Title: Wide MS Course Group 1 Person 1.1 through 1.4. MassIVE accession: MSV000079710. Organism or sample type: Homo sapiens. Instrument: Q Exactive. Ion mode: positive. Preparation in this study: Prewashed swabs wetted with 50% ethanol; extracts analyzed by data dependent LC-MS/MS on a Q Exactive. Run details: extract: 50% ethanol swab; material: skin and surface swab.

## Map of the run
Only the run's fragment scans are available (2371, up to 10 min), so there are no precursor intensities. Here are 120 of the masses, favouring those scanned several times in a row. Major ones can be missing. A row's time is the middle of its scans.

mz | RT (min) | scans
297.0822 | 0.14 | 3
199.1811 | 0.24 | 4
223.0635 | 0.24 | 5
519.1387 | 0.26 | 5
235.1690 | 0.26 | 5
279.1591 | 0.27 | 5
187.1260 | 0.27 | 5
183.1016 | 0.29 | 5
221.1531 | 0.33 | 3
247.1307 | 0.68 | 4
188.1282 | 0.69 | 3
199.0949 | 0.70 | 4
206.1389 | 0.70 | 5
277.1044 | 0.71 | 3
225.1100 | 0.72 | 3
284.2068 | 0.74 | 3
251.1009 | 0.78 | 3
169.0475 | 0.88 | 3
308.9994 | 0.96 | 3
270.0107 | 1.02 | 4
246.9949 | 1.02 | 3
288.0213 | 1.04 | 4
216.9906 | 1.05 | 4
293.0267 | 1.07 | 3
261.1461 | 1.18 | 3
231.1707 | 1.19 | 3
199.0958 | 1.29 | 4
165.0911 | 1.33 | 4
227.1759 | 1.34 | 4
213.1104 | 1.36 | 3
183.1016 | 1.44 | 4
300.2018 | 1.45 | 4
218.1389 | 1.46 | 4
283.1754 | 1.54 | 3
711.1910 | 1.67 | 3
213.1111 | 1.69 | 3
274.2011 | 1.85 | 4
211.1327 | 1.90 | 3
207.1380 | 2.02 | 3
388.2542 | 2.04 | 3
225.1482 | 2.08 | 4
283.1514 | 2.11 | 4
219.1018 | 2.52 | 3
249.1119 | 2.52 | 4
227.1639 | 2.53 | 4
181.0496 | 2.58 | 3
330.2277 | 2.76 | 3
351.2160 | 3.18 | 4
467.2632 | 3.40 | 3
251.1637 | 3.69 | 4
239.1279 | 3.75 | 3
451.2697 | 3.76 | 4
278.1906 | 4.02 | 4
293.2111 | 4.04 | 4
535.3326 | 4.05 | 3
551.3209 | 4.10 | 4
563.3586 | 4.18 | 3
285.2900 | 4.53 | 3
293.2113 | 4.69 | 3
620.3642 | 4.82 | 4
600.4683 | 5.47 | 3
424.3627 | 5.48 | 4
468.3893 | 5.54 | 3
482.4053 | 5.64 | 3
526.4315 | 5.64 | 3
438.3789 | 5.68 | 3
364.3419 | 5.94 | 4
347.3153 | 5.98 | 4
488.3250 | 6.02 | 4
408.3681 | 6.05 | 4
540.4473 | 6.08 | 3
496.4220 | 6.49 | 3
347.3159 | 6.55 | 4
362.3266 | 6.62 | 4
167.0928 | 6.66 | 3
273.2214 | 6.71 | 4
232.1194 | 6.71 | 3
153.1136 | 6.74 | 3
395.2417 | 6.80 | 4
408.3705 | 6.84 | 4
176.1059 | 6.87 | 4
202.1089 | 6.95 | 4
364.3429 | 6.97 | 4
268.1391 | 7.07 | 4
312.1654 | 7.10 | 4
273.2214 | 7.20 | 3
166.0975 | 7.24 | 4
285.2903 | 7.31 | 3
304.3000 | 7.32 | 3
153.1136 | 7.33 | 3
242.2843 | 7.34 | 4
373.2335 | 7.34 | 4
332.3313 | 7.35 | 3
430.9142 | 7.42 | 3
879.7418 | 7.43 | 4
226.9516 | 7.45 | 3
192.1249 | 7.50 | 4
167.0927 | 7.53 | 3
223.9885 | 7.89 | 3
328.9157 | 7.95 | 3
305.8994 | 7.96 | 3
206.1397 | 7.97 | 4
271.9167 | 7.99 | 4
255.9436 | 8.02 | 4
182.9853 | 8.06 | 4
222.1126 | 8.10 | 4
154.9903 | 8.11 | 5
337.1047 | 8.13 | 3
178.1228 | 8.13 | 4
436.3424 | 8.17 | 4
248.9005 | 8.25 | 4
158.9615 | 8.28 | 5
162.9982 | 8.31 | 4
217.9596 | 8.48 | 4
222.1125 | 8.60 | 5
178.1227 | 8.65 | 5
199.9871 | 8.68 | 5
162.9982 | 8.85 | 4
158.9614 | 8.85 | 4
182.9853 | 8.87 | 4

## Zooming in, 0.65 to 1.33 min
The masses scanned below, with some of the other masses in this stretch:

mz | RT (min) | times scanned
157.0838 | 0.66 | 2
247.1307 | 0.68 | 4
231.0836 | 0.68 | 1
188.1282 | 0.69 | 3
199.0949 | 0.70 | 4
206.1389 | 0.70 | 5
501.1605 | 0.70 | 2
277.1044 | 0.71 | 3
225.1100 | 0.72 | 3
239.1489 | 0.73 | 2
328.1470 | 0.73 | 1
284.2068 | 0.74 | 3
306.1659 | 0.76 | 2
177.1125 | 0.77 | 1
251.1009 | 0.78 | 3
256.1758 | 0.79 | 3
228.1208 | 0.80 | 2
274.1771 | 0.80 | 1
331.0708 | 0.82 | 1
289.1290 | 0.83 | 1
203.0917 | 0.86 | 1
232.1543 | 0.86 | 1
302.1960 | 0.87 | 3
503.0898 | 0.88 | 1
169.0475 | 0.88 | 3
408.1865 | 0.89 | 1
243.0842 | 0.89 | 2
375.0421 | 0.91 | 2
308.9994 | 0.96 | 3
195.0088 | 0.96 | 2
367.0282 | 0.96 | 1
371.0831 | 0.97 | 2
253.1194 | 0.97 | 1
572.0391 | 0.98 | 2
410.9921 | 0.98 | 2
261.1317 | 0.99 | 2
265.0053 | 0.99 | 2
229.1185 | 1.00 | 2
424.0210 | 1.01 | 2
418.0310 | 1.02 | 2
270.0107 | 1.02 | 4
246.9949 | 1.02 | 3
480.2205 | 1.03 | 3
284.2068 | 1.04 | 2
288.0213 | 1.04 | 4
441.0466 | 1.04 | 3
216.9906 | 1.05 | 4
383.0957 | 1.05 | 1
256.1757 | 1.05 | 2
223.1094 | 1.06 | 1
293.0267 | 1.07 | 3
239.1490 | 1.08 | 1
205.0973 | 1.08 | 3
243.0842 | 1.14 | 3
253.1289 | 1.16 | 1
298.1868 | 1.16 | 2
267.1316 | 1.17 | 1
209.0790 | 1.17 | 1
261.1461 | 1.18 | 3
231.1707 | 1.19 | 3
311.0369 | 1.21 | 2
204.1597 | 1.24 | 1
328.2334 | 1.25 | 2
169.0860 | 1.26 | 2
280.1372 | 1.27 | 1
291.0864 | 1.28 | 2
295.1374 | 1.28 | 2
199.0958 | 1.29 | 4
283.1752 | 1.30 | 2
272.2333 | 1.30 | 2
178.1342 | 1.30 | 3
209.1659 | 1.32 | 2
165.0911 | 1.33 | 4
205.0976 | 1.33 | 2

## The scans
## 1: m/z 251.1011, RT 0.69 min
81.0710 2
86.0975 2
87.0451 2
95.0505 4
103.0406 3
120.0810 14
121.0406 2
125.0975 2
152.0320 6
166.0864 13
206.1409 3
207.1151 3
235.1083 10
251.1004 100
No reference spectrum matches. No formula scored well. By mass alone: 120.0810 C8H10N+. Commonly read as 120.0810 (phenylalanine immonium), though other structures fit.

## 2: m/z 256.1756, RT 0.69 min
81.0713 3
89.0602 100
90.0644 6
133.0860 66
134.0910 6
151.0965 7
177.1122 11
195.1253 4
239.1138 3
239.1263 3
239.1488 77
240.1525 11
[M+NH4]+ of C10H22O6, probably pentaethylene glycol, OCCOCCOCCOCCOCCO. Likely class: Organooxygen compounds.
Ranked candidates for C10H22O6 [M+NH4]+: pentaethylene glycol, OCCOCCOCCOCCOCCO (0.89); none of these (0.11)

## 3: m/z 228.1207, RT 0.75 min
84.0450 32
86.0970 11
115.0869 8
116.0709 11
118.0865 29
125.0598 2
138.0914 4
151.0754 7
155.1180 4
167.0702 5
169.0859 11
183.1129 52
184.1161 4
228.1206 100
Tentative composition C9H19NNaO4+. This ion alone may not settle the call.

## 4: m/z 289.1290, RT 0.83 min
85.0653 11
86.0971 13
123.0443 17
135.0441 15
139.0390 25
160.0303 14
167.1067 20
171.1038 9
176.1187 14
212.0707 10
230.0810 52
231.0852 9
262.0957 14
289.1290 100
Tentative composition C14H17N4O3+. This scan alone may not settle the call.

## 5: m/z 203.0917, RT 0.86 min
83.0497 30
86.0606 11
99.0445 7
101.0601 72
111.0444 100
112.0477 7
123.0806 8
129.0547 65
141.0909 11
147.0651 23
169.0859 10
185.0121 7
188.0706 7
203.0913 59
Composition C9H15O5+; not identified further.

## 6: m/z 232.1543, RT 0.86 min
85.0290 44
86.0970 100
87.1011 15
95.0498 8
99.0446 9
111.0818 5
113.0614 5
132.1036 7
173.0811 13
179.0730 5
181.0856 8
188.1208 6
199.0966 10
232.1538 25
Composition C11H22NO4+; not identified further. Likely class: Carboxylic acids and derivatives.

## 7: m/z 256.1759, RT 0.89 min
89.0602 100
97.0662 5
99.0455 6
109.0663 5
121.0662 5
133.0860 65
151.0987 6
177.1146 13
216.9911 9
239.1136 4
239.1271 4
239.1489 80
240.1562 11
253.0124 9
Composition C10H26NO6+; not identified further. This ion alone may not settle the call.

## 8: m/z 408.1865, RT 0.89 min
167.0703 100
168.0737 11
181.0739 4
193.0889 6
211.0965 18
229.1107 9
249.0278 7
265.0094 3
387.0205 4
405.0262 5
[M+NH4]+ of C17H26O10; a weak lead is COc1cc(CC(O)CO)cc(OC)c1OC1OC(CO)C(O)C(O)C1O or something close to it.

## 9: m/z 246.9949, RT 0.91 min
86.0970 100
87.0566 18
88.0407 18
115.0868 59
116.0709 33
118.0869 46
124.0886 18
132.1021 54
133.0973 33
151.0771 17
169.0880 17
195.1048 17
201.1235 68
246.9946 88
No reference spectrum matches. No formula scored well.

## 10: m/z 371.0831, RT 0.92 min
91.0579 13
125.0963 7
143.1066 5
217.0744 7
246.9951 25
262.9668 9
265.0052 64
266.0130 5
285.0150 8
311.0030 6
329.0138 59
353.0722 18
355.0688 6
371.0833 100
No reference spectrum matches. No formula scored well. Precursor loses H2O to 353.0722. By mass alone: 143.1066 C8H15O2+, 125.0963 C8H13O+.

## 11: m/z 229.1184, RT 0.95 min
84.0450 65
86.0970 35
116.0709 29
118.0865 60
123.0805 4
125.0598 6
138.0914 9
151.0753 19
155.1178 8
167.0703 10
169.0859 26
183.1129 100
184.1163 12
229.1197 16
Tentative: Pyroglutamylvaline (C10H16N2O4, [M+H]+), N(C(=O)C1CCC(=O)N1)C(C(=O)O)C(C)C, or a close isomer.

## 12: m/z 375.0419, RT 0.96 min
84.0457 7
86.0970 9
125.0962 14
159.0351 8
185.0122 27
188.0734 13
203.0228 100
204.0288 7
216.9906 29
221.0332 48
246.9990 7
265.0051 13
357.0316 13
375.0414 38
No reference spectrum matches. No formula scored well. Precursor loses H2O to 357.0316. By mass alone: 125.0962 C8H13O+, 86.0970 C5H12N+.

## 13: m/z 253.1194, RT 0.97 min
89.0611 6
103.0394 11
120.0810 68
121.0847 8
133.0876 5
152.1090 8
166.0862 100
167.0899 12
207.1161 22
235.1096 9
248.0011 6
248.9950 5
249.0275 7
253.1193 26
[M+H]+ of C12H16N2O4; a weak lead is Ser-phe, NC(CO)C(=O)NC(Cc1ccccc1)C(=O)O or something close to it. Likely class: Carboxylic acids and derivatives. This scan alone may not settle the call.

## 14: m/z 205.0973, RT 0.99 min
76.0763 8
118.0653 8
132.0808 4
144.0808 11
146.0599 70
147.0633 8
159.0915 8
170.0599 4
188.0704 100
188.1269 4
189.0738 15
Neutral formula C11H12N2O2 ([M+H]+); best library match Tryptophan, SMILES NC(Cc1c[nH]c2ccccc12)C(=O)O. Ambiguous: O=C(O)CNCc1c[nH]c2ccccc12 fits too.

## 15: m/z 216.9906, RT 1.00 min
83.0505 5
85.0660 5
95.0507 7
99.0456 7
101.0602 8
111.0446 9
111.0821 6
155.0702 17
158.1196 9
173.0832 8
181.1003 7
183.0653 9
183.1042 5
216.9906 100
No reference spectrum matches. No formula scored well.

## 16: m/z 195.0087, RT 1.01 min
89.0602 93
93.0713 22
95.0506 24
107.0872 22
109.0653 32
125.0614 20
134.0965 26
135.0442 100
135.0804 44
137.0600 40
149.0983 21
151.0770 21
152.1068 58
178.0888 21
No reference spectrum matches. No formula scored well.

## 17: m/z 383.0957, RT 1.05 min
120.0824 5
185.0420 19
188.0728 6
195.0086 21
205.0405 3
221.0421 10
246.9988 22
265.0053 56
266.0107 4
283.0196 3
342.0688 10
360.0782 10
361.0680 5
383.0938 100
Composition C15H20NaO10+; not identified further. This scan alone may not settle the call.

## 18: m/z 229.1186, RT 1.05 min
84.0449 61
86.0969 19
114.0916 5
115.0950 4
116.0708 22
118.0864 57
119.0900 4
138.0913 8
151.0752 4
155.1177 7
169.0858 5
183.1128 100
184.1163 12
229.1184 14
Level 3: C10H16N2O4 | [M+H]+ | Pyroglutamylvaline or isomer | CC(C)C(NC(=O)C1CCC(=O)N1)C(=O)O

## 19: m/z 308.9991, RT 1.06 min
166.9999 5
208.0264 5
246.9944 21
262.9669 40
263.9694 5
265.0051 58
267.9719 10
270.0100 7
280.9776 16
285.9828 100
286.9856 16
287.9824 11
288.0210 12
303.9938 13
Probably not a sample metabolite as such: iron adduct ion, FeC11H13N2O3S+.

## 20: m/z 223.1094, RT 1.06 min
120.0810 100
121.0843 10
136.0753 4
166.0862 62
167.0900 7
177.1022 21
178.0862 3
[M+H]+ of C11H14N2O3; a weak lead is Glycyl-phenylalanine, NCC(=O)NC(Cc1ccccc1)C(=O)O or something close to it.
Ranked candidates for C11H14N2O3 [M+H]+: Glycyl-phenylalanine, NCC(=O)NC(Cc1ccccc1)C(=O)O (0.11); none of these (0.89)

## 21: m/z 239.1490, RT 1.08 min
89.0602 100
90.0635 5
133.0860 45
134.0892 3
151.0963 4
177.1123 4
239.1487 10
[M+H]+ of C10H22O6, probably pentaethylene glycol, OCCOCCOCCOCCOCCO. Likely class: Organooxygen compounds.
Ranked candidates for C10H22O6 [M+H]+: pentaethylene glycol, OCCOCCOCCOCCOCCO (0.83); none of these (0.17)

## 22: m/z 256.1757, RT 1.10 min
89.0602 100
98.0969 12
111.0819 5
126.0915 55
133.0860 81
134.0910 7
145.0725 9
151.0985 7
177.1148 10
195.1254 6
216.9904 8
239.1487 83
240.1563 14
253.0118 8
Elutes with scan 21, and the two masses fit one molecule, C10H22O6, as [M+H]+ there and [M+NH4]+ here. The ion is then C10H26NO6+.

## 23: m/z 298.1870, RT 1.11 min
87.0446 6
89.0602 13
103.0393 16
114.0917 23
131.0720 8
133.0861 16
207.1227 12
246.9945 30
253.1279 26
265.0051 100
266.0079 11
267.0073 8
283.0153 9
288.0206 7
Tentative composition C12H28NO7+. This scan alone may not settle the call. Some main peaks are unassigned, so the spectrum may be mixed.

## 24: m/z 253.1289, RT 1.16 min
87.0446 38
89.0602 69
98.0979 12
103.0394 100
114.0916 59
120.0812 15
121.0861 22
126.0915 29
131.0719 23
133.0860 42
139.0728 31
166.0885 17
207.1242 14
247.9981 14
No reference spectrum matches. Formula candidates: C11H17N4O3+, score 0.32. Precursor loses CH2O2 to 207.1242, C5H8O4 to 121.0861. By mass alone: 133.0860 C6H13O3+, 114.0916 C6H12NO+, 103.0394 C4H7O3+, 89.0602 C4H9O2+, 87.0446 C4H7O2+. Commonly read as 133.0860 (polyethylene glycol unit), 89.0602 (polyethylene glycol unit), though other structures fit.

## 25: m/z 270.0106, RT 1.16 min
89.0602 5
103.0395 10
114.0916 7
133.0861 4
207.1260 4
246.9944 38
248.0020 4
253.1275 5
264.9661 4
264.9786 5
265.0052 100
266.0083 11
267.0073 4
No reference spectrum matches. No formula scored well.

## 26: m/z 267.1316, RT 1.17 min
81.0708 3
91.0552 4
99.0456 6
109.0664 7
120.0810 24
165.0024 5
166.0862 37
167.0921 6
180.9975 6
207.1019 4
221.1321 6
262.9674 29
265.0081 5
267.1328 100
Tentative composition C11H20N2NaO4+. This spectrum alone may not be enough to confirm it.

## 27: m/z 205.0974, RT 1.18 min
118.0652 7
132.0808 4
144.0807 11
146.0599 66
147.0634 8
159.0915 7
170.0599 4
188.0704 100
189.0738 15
Neutral formula C11H12N2O2 ([M+H]+); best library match Tryptophan, SMILES OC(=O)C(N)Cc1c[nH]c2ccccc12. The isomer O=C(O)CNCc1c[nH]c2ccccc12 fits about as well. Compound class: Organoheterocyclic compounds / Indoles and derivatives.

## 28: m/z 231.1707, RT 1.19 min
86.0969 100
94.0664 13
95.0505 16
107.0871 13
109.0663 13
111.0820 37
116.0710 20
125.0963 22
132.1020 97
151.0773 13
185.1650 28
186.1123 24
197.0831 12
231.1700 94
Likely formula C11H22N2O3 ([M+H]+, ion C11H23N2O3+).

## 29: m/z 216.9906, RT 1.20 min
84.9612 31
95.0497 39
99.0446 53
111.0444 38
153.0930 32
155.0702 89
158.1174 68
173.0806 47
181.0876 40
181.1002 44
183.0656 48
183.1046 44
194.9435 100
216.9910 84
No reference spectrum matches. No formula scored well.

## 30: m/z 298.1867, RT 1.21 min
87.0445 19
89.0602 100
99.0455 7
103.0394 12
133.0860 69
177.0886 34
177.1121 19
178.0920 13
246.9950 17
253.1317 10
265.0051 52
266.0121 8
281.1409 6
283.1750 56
Likely formula C12H24O7 ([M+NH4]+, ion C12H28NO7+).

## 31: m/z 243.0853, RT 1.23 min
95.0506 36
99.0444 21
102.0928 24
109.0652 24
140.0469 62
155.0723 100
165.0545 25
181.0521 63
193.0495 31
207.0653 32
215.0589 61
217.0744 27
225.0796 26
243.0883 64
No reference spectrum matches. No formula scored well. Precursor loses 2 H2O to 207.0653. By mass alone: 109.0652 C7H9O+, 99.0444 C5H7O2+.

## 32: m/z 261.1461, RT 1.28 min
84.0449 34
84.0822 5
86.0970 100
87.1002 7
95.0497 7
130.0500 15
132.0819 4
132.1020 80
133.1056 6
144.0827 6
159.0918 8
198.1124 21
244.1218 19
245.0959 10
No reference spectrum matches. No formula scored well. By mass alone: 132.1020 C6H14NO2+, 130.0500 C5H8NO3+, 95.0497 C6H7O+, 86.0970 C5H12N+, 84.0449 C4H6NO+. Commonly read as 86.0970 (leucine or isoleucine immonium), 84.0449 (glutamate or glutamine fragment), though other structures fit.

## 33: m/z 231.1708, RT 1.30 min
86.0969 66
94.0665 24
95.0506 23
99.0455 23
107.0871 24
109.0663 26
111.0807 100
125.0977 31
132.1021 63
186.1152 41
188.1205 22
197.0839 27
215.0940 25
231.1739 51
Composition C11H23N2O3+; not identified further. This scan alone may not settle the call.

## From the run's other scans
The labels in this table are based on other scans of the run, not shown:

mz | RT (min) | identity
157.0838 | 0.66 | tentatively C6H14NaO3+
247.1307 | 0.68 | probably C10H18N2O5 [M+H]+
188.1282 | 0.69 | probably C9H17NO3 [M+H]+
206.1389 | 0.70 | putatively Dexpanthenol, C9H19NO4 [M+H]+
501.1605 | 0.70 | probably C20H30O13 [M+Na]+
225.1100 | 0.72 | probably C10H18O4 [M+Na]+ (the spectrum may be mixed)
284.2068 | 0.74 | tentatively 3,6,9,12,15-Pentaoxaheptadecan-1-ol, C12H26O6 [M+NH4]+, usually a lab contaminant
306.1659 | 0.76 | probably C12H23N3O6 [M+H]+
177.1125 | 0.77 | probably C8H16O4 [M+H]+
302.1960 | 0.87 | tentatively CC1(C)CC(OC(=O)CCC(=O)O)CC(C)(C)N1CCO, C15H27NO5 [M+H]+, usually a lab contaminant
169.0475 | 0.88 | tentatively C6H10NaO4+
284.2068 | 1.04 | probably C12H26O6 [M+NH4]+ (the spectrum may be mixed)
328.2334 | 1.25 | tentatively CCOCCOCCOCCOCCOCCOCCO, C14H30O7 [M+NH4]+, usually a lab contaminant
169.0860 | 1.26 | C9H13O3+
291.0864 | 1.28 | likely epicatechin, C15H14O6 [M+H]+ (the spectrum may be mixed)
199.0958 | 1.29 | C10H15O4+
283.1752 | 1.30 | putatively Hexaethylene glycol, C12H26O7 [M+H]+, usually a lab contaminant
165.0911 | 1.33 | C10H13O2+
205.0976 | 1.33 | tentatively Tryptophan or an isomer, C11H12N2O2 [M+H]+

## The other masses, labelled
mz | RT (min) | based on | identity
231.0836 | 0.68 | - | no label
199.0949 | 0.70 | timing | probably [M+Na]+ of the molecule that gives 177.1125 (C8H16O4)
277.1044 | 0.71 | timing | probably [M+K]+ of the molecule that gives 256.1758 (likely pentaethylene glycol), usually a lab contaminant
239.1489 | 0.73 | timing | probably [M+H]+ of the molecule that gives 256.1758 (likely pentaethylene glycol), usually a lab contaminant
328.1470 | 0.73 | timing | probably [M+Na]+ of the molecule that gives 306.1659 (C12H23N3O6)
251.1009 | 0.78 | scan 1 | no label
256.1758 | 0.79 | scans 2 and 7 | likely pentaethylene glycol, C10H22O6 [M+NH4]+, usually a lab contaminant
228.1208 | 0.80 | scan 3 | tentatively C9H19NNaO4+
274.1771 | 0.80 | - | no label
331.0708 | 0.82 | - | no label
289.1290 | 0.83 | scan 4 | tentatively C14H17N4O3+
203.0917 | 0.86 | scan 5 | C9H15O5+
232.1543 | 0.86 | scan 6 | C11H22NO4+
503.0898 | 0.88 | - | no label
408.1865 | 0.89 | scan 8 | tentatively COc1cc(CC(O)CO)cc(OC)c1OC1OC(CO)C(O)C(O)C1O or an isomer, C17H26O10 [M+NH4]+
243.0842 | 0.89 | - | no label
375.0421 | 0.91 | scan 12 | no label
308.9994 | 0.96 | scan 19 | probably an iron adduct ion
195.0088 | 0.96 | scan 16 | no label
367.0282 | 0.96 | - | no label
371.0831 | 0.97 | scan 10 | no label
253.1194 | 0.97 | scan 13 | tentatively Ser-phe or an isomer, C12H16N2O4 [M+H]+
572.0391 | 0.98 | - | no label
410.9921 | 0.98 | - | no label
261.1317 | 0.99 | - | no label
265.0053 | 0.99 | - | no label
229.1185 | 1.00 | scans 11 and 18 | tentatively Pyroglutamylvaline or an isomer, C10H16N2O4 [M+H]+
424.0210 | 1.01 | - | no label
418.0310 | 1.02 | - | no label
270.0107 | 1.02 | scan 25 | no label
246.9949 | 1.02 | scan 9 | no label
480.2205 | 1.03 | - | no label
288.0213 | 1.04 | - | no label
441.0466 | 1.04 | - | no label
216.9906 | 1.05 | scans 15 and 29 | no label
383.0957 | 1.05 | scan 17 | probably C15H20NaO10+
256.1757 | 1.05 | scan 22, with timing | probably [M+NH4]+ of the molecule that gives 239.1490 (likely pentaethylene glycol), usually a lab contaminant
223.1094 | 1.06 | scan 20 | tentatively Glycyl-phenylalanine or an isomer, C11H14N2O3 [M+H]+
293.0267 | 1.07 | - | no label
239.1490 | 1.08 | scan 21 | likely pentaethylene glycol, C10H22O6 [M+H]+, usually a lab contaminant
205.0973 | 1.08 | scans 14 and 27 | putatively Tryptophan or an isomer, C11H12N2O2 [M+H]+
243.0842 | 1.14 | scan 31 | no label
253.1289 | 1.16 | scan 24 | no label
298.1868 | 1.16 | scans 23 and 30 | probably C12H24O7 [M+NH4]+
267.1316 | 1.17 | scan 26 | tentatively C11H20N2NaO4+
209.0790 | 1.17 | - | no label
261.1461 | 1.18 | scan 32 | no label
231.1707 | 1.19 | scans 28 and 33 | probably C11H22N2O3 [M+H]+
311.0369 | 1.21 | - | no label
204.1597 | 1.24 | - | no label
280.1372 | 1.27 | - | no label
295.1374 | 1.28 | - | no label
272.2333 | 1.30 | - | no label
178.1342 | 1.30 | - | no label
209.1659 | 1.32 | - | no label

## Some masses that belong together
- At 0.76 min, 2 masses probably come from one molecule, C12H23N3O6: 306.1659 [M+H]+ and 328.1470 [M+Na]+.
- At 0.77 min, 2 masses probably come from one molecule, C8H16O4: 177.1125 [M+H]+ and 199.0949 [M+Na]+.
- At 0.79 min, 3 masses probably come from one molecule, likely pentaethylene glycol (C10H22O6), usually a lab contaminant: 256.1758 [M+NH4]+, 239.1489 [M+H]+ and 277.1044 [M+K]+.
- At 1.08 min, 2 masses probably come from one molecule, likely pentaethylene glycol (C10H22O6), usually a lab contaminant: 239.1490 [M+H]+ and 256.1757 [M+NH4]+.